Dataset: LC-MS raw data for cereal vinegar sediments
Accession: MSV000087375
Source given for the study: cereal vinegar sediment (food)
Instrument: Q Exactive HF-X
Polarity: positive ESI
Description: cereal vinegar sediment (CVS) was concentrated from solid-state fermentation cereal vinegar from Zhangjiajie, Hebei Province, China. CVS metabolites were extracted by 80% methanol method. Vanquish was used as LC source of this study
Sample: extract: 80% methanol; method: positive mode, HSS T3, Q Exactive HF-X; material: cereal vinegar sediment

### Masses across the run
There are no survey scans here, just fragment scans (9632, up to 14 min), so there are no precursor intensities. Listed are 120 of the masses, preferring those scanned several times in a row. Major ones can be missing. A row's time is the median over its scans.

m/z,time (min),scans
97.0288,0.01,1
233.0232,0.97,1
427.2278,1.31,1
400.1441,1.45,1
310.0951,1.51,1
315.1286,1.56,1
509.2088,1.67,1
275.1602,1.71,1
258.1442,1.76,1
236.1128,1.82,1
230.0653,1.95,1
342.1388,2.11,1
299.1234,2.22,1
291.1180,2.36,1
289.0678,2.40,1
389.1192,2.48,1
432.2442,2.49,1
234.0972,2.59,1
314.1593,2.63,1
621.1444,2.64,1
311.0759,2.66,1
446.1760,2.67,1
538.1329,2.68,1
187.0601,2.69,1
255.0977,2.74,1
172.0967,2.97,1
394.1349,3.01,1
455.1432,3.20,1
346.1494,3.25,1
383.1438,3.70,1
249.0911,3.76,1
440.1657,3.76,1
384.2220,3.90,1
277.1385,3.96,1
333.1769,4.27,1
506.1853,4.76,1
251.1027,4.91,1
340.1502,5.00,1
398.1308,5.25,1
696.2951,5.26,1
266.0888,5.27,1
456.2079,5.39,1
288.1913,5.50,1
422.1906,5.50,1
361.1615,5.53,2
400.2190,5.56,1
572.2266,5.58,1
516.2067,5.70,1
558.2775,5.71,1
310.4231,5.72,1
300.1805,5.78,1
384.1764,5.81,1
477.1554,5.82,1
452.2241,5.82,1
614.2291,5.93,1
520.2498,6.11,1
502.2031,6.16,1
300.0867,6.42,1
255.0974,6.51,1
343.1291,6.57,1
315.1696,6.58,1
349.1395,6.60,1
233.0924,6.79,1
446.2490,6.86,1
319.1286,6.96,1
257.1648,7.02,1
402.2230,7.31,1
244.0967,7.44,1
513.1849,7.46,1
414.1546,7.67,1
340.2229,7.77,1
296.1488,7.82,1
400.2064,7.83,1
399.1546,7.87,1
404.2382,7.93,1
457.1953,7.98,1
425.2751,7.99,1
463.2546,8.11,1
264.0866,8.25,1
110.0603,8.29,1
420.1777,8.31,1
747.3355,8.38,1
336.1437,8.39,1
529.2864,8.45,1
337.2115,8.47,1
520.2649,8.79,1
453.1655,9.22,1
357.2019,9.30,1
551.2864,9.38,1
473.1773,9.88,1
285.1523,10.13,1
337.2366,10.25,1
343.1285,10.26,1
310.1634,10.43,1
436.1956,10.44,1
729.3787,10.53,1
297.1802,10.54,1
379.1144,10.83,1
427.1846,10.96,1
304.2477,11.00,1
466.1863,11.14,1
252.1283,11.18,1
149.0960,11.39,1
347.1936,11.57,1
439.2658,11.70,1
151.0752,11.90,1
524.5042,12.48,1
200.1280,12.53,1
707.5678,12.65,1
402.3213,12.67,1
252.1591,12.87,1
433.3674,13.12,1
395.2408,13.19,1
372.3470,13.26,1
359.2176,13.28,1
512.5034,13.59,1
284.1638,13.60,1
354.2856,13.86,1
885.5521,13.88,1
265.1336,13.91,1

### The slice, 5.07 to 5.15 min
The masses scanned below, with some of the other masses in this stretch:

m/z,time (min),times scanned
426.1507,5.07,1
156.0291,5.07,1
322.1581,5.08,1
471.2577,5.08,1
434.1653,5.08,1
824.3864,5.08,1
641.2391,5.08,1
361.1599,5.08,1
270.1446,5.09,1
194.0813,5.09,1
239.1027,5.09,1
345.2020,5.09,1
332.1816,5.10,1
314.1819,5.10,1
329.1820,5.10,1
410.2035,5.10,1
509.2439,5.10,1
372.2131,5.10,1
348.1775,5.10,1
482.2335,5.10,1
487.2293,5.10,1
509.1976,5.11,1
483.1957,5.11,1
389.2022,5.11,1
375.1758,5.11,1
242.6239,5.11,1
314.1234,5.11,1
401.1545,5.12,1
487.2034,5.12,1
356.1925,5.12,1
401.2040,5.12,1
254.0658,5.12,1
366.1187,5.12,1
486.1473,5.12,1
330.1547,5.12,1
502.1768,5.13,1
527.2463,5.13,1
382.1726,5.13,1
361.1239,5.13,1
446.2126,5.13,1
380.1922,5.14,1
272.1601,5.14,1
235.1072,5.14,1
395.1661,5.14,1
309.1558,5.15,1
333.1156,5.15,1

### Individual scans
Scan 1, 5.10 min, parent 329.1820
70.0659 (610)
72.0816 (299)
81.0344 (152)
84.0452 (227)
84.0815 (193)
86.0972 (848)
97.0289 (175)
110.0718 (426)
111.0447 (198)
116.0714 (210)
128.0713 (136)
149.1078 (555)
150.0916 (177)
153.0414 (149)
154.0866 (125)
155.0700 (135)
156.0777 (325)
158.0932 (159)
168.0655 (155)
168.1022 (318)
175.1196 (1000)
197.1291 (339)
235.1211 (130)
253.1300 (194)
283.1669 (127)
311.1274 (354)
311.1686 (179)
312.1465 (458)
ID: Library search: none. Candidate ion formulas, none certain: C14H25N4O5+ 0.86. If right, neutral C14H24N4O5, [M+H]+. Assuming C14H25N4O5+: peaks explained: 253.1300 C11H17N4O3+, 197.1291 C10H17N2O2+, 175.1196 C6H15N4O2+, 168.1022 C9H14NO2+, 168.0655 C8H10NO3+, 158.0932 C6H12N3O2+, 156.0777 C6H10N3O2+, 154.0866 C8H12NO2+, 153.0414 C5H5N4O2+, 150.0916 C9H12NO+, 149.1078 C9H13N2+, 128.0713 C6H10NO2+, 116.0714 C5H10NO2+, 111.0447 C6H7O2+, 110.0718 C5H8N3+, 97.0289 C5H5O2+, 86.0972 C5H12N+, 84.0815 C5H10N+, 84.0452 C4H6NO+, 81.0344 C5H5O+, 72.0816 C4H10N+, 70.0659 C4H8N+.

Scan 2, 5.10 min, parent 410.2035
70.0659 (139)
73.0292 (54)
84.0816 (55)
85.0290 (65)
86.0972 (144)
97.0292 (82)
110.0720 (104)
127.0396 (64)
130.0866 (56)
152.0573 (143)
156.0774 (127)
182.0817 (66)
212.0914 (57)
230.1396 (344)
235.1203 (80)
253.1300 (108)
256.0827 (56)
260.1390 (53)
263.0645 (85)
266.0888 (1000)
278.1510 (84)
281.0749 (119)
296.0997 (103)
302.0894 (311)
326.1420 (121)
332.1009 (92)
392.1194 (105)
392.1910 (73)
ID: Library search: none. Candidate ion formulas, none certain: C18H28N5O6+ 0.39. By mass alone: 156.0774 C6H10N3O2+, 130.0866 C6H12NO2+, 127.0396 C6H7O3+, 110.0720 C5H8N3+, 97.0292 C5H5O2+, 86.0972 C5H12N+, 85.0290 C4H5O2+, 84.0816 C5H10N+, 73.0292 C3H5O2+, 70.0659 C4H8N+.

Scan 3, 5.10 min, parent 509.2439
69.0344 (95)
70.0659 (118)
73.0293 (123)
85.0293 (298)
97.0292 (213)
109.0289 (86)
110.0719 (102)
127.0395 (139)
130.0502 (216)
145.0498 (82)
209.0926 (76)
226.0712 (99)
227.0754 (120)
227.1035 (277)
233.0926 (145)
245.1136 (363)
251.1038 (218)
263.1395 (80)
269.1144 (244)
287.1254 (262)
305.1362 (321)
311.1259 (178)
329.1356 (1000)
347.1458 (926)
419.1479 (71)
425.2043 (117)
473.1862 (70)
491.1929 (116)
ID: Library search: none. Formula: undetermined. By mass alone: 130.0502 C5H8NO3+, 127.0395 C6H7O3+, 110.0719 C5H8N3+, 109.0289 C6H5O2+, 97.0292 C5H5O2+, 85.0293 C4H5O2+, 70.0659 C4H8N+.

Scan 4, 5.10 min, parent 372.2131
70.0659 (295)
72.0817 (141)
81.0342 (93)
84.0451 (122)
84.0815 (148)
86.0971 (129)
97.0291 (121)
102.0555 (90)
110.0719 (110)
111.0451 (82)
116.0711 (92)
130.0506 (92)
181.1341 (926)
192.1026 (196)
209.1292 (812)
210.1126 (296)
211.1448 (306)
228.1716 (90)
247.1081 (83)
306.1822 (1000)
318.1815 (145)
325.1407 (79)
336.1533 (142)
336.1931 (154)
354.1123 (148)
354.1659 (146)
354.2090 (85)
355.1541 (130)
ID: Tentative composition C17H30N3O6+. Another ion of the same compound would help confirm this.
Annotated peaks:
70.0659: C4H8N+
72.0817: C4H10N+
81.0342: C5H5O+
84.0451: C4H6NO+
84.0815: C5H10N+
86.0971: C5H12N+
97.0291: C5H5O2+
102.0555: C4H8NO2+
110.0719: C5H8N3+
111.0451: C6H7O2+
116.0711: C5H10NO2+
130.0506: C5H8NO3+
181.1341: C10H17N2O+
192.1026: C11H14NO2+
209.1292: C11H17N2O2+
210.1126: C11H16NO3+
211.1448: C11H19N2O2+
228.1716: C11H22N3O2+
306.1822: C16H24N3O3+
336.1931: C17H26N3O4+ loss of 2 H2O

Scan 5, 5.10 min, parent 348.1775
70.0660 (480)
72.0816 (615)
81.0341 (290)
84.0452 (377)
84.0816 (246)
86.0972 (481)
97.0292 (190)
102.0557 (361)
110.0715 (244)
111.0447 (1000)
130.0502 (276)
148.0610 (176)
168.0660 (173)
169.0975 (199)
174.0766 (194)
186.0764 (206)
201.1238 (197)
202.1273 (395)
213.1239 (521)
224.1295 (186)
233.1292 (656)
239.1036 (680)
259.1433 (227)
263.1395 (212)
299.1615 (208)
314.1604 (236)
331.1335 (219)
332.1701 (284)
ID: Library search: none. Formula: undetermined. By mass alone: 169.0975 C8H13N2O2+, 168.0660 C8H10NO3+, 148.0610 C5H10NO4+, 130.0502 C5H8NO3+, 111.0447 C6H7O2+, 110.0715 C5H8N3+, 102.0557 C4H8NO2+, 97.0292 C5H5O2+, 86.0972 C5H12N+, 84.0816 C5H10N+, 84.0452 C4H6NO+, 81.0341 C5H5O+, 72.0816 C4H10N+, 70.0660 C4H8N+. Possible markers: 110.0715 (histidine immonium), 86.0972 (leucine or isoleucine immonium), 84.0816 (lysine or pipecolate immonium).

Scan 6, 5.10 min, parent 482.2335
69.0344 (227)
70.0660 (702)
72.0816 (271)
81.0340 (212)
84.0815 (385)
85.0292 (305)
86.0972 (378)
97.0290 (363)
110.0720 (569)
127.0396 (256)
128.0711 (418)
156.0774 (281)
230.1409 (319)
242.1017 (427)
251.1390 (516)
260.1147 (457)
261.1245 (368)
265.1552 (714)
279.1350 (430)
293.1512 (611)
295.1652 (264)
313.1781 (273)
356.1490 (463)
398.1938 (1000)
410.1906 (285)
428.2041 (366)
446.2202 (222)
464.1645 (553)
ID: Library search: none. Formula: undetermined. Mass differences fit 3 H2O to 428.2041. By mass alone: 156.0774 C6H10N3O2+, 128.0711 C6H10NO2+, 127.0396 C6H7O3+, 110.0720 C5H8N3+, 97.0290 C5H5O2+, 86.0972 C5H12N+, 85.0292 C4H5O2+, 84.0815 C5H10N+, 81.0340 C5H5O+, 72.0816 C4H10N+, 70.0660 C4H8N+. Possible markers: 110.0720 (histidine immonium), 86.0972 (leucine or isoleucine immonium), 84.0815 (lysine or pipecolate immonium).

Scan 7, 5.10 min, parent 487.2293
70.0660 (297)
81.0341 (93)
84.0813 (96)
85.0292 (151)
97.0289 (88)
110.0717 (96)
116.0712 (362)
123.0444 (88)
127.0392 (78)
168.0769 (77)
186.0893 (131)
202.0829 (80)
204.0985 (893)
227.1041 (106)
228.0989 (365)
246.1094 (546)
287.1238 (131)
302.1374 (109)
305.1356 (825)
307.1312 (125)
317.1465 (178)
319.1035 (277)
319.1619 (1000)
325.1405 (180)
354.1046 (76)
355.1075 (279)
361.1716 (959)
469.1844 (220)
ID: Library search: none. Formula: undetermined. By mass alone: 127.0392 C6H7O3+, 123.0444 C7H7O2+, 116.0712 C5H10NO2+, 110.0717 C5H8N3+, 97.0289 C5H5O2+, 85.0292 C4H5O2+, 84.0813 C5H10N+, 81.0341 C5H5O+.

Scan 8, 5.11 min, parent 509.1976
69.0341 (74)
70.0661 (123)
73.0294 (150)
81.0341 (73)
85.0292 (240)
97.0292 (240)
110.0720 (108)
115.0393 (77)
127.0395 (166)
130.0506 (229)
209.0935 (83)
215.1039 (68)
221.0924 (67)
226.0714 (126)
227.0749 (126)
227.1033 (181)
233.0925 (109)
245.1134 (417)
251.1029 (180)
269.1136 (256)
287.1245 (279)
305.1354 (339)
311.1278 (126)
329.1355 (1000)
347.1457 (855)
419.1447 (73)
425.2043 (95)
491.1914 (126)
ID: C20H33N2O13+; most likely C20H32N2O13 as [M+H]+. No structure assigned.
Annotated peaks:
69.0341: C4H5O+
70.0661: C4H8N+
73.0294: C3H5O2+
81.0341: C5H5O+
85.0292: C4H5O2+
97.0292: C5H5O2+
115.0393: C5H7O3+
127.0395: C6H7O3+
130.0506: C5H8NO3+
209.0935: C10H13N2O3+
215.1039: C9H15N2O4+
221.0924: C11H13N2O3+
226.0714: C10H12NO5+
227.0749: C17H9N+•
227.1033: C10H15N2O4+
233.0925: C12H13N2O3+
245.1134: C10H17N2O5+
251.1029: C12H15N2O4+
269.1136: C12H17N2O5+
287.1245: C12H19N2O6+
305.1354: C12H21N2O7+
329.1355: C14H21N2O7+
347.1457: C14H23N2O8+
425.2043: C18H33O11+ loss of C2N2O2

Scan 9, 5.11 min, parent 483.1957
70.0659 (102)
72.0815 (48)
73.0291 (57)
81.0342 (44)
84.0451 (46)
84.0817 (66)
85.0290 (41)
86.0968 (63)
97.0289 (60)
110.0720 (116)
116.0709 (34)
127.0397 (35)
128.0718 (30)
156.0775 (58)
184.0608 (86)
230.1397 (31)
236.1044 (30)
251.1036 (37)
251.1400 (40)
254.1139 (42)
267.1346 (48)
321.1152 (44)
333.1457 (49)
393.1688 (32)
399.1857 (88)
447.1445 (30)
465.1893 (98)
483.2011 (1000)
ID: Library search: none. Formula: undetermined. By mass alone: 156.0775 C6H10N3O2+, 127.0397 C6H7O3+, 116.0709 C5H10NO2+, 110.0720 C5H8N3+, 97.0289 C5H5O2+, 86.0968 C5H12N+, 85.0290 C4H5O2+, 84.0817 C5H10N+, 84.0451 C4H6NO+, 81.0342 C5H5O+, 73.0291 C3H5O2+, 72.0815 C4H10N+, 70.0659 C4H8N+. Possible markers: 110.0720 (histidine immonium), 86.0968 (leucine or isoleucine immonium), 84.0817 (lysine or pipecolate immonium).

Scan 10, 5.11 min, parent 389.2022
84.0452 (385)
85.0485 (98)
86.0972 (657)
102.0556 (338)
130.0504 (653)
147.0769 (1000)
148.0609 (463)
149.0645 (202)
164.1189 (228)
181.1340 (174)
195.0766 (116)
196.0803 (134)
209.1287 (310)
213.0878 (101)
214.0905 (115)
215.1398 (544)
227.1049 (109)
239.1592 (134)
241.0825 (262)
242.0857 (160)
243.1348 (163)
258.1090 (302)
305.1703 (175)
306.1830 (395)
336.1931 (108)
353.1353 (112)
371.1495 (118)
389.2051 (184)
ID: Tentative composition C16H29N4O7+.
Annotated peaks:
84.0452: C4H6NO+
86.0972: C5H12N+
102.0556: C4H8NO2+
130.0504: C5H8NO3+
147.0769: C5H11N2O3+
148.0609: C5H10NO4+
164.1189: C9H14N3+
181.1340: C10H17N2O+
195.0766: C9H11N2O3+
209.1287: C11H17N2O2+
213.0878: C9H13N2O4+
215.1398: C10H19N2O3+
241.0825: C10H13N2O5+
243.1348: C11H19N2O4+
258.1090: C10H16N3O5+
389.2051: C16H29N4O7+ (precursor)
Possible structures for C16H28N4O7 [M+H]+ (probability):
Ile-Glu-Gln, CCC(C)C(N)C(=O)NC(CCC(=O)O)C(=O)NC(CCC(N)=O)C(=O)O, p=15%
Leu-Glu-Gln, CC(C)CC(N)C(=O)NC(CCC(=O)O)C(=O)NC(CCC(N)=O)C(=O)O, p=10%
Glu-Gln-Leu, CC(C)CC(NC(=O)C(CCC(N)=O)NC(=O)C(N)CCC(=O)O)C(=O)O, p=7%
not listed, p=68%

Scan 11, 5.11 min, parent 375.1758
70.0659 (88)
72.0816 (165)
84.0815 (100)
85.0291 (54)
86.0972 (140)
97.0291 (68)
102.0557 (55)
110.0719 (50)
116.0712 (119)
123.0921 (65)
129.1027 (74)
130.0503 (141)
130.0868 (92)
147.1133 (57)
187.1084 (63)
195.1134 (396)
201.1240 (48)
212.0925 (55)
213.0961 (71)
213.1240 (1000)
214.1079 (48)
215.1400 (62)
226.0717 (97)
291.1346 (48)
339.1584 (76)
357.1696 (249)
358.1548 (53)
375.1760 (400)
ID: C16H27N2O8+; most likely C16H26N2O8 as [M+H]+. No structure assigned.
Annotated peaks:
70.0659: C4H8N+
72.0816: C4H10N+
84.0815: C5H10N+
85.0291: C4H5O2+
86.0972: C5H12N+
97.0291: C5H5O2+
102.0557: C4H8NO2+
116.0712: C5H10NO2+
123.0921: C7H11N2+
129.1027: C6H13N2O+
130.0503: C5H8NO3+
130.0868: C6H12NO2+
147.1133: C6H15N2O2+
187.1084: C8H15N2O3+
195.1134: C10H15N2O2+
201.1240: C9H17N2O3+
212.0925: C10H14NO4+
213.1240: C10H17N2O3+
214.1079: C10H16NO4+
215.1400: C10H19N2O3+
226.0717: C10H12NO5+
291.1346: C15H19N2O4+
375.1760: C16H27N2O8+ (precursor)

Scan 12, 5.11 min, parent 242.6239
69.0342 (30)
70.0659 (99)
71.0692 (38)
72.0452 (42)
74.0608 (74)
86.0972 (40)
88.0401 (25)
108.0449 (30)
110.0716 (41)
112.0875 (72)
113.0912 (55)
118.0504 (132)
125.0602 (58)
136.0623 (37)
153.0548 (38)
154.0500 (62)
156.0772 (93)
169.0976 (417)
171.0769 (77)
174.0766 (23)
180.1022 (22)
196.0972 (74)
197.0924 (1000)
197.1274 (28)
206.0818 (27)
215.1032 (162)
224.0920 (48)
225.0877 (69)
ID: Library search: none. Formula: undetermined.

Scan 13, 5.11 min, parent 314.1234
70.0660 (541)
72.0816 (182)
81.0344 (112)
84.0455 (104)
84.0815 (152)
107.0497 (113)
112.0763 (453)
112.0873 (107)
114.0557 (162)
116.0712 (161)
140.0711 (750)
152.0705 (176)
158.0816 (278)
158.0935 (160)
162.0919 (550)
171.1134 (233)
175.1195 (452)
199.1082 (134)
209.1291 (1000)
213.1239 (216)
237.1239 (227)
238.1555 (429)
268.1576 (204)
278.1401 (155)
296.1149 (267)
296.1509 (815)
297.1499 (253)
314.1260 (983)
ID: Tentative composition C14H20NO7+. A better scan would help confirm this.

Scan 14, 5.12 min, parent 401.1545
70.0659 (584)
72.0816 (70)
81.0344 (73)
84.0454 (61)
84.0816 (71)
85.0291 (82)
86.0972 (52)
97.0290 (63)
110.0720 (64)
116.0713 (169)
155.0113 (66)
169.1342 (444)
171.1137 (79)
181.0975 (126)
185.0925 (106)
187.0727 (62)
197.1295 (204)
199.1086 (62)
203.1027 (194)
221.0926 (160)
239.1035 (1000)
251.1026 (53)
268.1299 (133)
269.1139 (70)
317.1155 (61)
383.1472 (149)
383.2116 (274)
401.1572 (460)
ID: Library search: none. Candidate ion formulas, none certain: C17H25N2O9+ 0.45. Mass differences fit C6H10O5 to 239.1035, C6H12O6 to 221.0926. By mass alone: 171.1137 C8H15N2O2+, 169.1342 C9H17N2O+, 116.0713 C5H10NO2+, 110.0720 C5H8N3+, 97.0290 C5H5O2+, 86.0972 C5H12N+, 85.0291 C4H5O2+, 84.0816 C5H10N+, 81.0344 C5H5O+, 72.0816 C4H10N+, 70.0659 C4H8N+. Possible markers: 70.0659 (proline immonium).

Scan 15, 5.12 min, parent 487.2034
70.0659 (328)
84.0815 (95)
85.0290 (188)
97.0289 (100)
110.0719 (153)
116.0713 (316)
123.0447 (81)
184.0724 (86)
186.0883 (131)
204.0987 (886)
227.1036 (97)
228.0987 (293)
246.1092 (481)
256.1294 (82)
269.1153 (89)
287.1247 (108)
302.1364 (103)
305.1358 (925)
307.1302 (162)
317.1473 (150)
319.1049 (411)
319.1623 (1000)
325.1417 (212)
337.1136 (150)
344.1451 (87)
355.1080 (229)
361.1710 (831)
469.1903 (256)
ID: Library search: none. Candidate ion formulas, none certain: C20H31N4O10+ 0.32; C17H33N6NaO7P+ 0.28. By mass alone: 123.0447 C7H7O2+, 116.0713 C5H10NO2+, 110.0719 C5H8N3+, 97.0289 C5H5O2+, 85.0290 C4H5O2+, 84.0815 C5H10N+, 70.0659 C4H8N+. Possible markers: 110.0719 (histidine immonium), 70.0659 (proline immonium).

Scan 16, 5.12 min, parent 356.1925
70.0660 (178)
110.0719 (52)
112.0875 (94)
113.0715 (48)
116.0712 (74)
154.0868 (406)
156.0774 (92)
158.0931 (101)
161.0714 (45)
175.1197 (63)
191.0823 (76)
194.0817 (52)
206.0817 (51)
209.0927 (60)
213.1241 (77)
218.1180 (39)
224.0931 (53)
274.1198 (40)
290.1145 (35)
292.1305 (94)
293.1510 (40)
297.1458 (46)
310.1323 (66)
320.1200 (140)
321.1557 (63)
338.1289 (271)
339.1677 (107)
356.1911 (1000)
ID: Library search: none. Formula: undetermined. Mass differences fit NH3 to 339.1677. By mass alone: 158.0931 C6H12N3O2+, 156.0774 C6H10N3O2+, 154.0868 C8H12NO2+, 116.0712 C5H10NO2+, 113.0715 C5H9N2O+, 112.0875 C5H10N3+, 110.0719 C5H8N3+, 70.0660 C4H8N+. Possible markers: 70.0660 (proline immonium).

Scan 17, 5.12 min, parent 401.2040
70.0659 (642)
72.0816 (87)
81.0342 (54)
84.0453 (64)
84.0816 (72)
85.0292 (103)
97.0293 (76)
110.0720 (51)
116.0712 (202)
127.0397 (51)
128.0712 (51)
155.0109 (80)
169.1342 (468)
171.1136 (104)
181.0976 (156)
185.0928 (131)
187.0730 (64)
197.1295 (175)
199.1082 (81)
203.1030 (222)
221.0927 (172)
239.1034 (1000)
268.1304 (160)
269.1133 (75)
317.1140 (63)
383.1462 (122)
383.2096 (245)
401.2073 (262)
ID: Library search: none. Formula: undetermined. By mass alone: 171.1136 C8H15N2O2+, 169.1342 C9H17N2O+, 128.0712 C6H10NO2+, 127.0397 C6H7O3+, 116.0712 C5H10NO2+, 110.0720 C5H8N3+, 97.0293 C5H5O2+, 85.0292 C4H5O2+, 84.0816 C5H10N+, 81.0342 C5H5O+, 72.0816 C4H10N+, 70.0659 C4H8N+. Possible markers: 70.0659 (proline immonium).

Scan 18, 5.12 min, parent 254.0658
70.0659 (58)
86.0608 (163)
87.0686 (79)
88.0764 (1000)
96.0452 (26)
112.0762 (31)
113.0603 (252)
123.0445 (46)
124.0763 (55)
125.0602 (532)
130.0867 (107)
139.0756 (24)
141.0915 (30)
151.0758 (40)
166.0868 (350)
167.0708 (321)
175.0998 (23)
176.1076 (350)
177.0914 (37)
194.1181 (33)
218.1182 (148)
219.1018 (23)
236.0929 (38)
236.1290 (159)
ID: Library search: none. Formula: undetermined. By mass alone: 130.0867 C6H12NO2+, 125.0602 C7H9O2+, 124.0763 C7H10NO+, 113.0603 C6H9O2+, 88.0764 C4H10NO+, 86.0608 C4H8NO+, 70.0659 C4H8N+.

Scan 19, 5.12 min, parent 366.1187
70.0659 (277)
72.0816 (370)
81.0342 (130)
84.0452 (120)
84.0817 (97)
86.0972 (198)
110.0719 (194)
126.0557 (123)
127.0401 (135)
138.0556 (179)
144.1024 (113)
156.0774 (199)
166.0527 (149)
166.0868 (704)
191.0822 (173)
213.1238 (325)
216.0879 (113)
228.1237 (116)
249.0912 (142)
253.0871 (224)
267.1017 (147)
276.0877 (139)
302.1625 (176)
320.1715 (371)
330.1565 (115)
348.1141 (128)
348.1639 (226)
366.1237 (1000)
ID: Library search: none. Formula: undetermined. By mass alone: 156.0774 C6H10N3O2+, 144.1024 C7H14NO2+, 138.0556 C7H8NO2+, 127.0401 C6H7O3+, 126.0557 C6H8NO2+, 110.0719 C5H8N3+, 86.0972 C5H12N+, 84.0452 C4H6NO+, 81.0342 C5H5O+, 72.0816 C4H10N+, 70.0659 C4H8N+. Possible markers: 110.0719 (histidine immonium), 86.0972 (leucine or isoleucine immonium), 84.0452 (glutamate or glutamine fragment).

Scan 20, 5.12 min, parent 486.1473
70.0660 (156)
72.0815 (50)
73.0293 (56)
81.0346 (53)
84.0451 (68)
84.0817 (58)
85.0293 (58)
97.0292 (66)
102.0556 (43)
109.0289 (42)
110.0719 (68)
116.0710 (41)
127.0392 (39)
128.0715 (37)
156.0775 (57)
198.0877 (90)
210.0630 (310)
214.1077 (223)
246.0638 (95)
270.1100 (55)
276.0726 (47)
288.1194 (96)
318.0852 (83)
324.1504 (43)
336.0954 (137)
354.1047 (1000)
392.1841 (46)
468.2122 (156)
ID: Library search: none. Formula: undetermined. By mass alone: 156.0775 C6H10N3O2+, 110.0719 C5H8N3+, 97.0292 C5H5O2+, 85.0293 C4H5O2+, 84.0817 C5H10N+, 84.0451 C4H6NO+, 72.0815 C4H10N+, 70.0660 C4H8N+. Possible markers: 70.0660 (proline immonium).

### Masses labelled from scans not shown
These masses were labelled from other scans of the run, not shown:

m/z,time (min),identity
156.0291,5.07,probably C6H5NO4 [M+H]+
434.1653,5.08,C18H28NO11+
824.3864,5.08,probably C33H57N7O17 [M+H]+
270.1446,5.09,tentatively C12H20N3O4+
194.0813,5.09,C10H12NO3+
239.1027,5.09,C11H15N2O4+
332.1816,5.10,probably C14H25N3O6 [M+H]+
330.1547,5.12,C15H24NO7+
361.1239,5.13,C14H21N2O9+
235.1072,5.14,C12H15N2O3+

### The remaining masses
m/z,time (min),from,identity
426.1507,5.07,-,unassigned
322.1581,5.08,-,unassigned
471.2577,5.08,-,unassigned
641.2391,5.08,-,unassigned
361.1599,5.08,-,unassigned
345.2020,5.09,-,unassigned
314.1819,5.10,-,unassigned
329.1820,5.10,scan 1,unassigned
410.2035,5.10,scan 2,unassigned
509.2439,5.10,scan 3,unassigned
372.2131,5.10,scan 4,tentatively C17H30N3O6+
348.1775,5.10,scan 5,unassigned
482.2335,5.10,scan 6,unassigned
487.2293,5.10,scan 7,unassigned
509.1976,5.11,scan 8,probably C20H32N2O13 [M+H]+
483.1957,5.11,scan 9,unassigned
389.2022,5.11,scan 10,tentatively C16H29N4O7+
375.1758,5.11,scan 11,probably C16H26N2O8 [M+H]+
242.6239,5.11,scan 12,unassigned
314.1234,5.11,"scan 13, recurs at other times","tentatively C14H20NO7+ (perhaps background, or a peak's tail)"
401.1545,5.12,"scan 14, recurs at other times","unassigned (perhaps background, or a peak's tail)"
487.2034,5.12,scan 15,unassigned
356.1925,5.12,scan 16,unassigned
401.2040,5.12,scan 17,unassigned
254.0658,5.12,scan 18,unassigned
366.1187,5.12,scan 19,unassigned
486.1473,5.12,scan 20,unassigned
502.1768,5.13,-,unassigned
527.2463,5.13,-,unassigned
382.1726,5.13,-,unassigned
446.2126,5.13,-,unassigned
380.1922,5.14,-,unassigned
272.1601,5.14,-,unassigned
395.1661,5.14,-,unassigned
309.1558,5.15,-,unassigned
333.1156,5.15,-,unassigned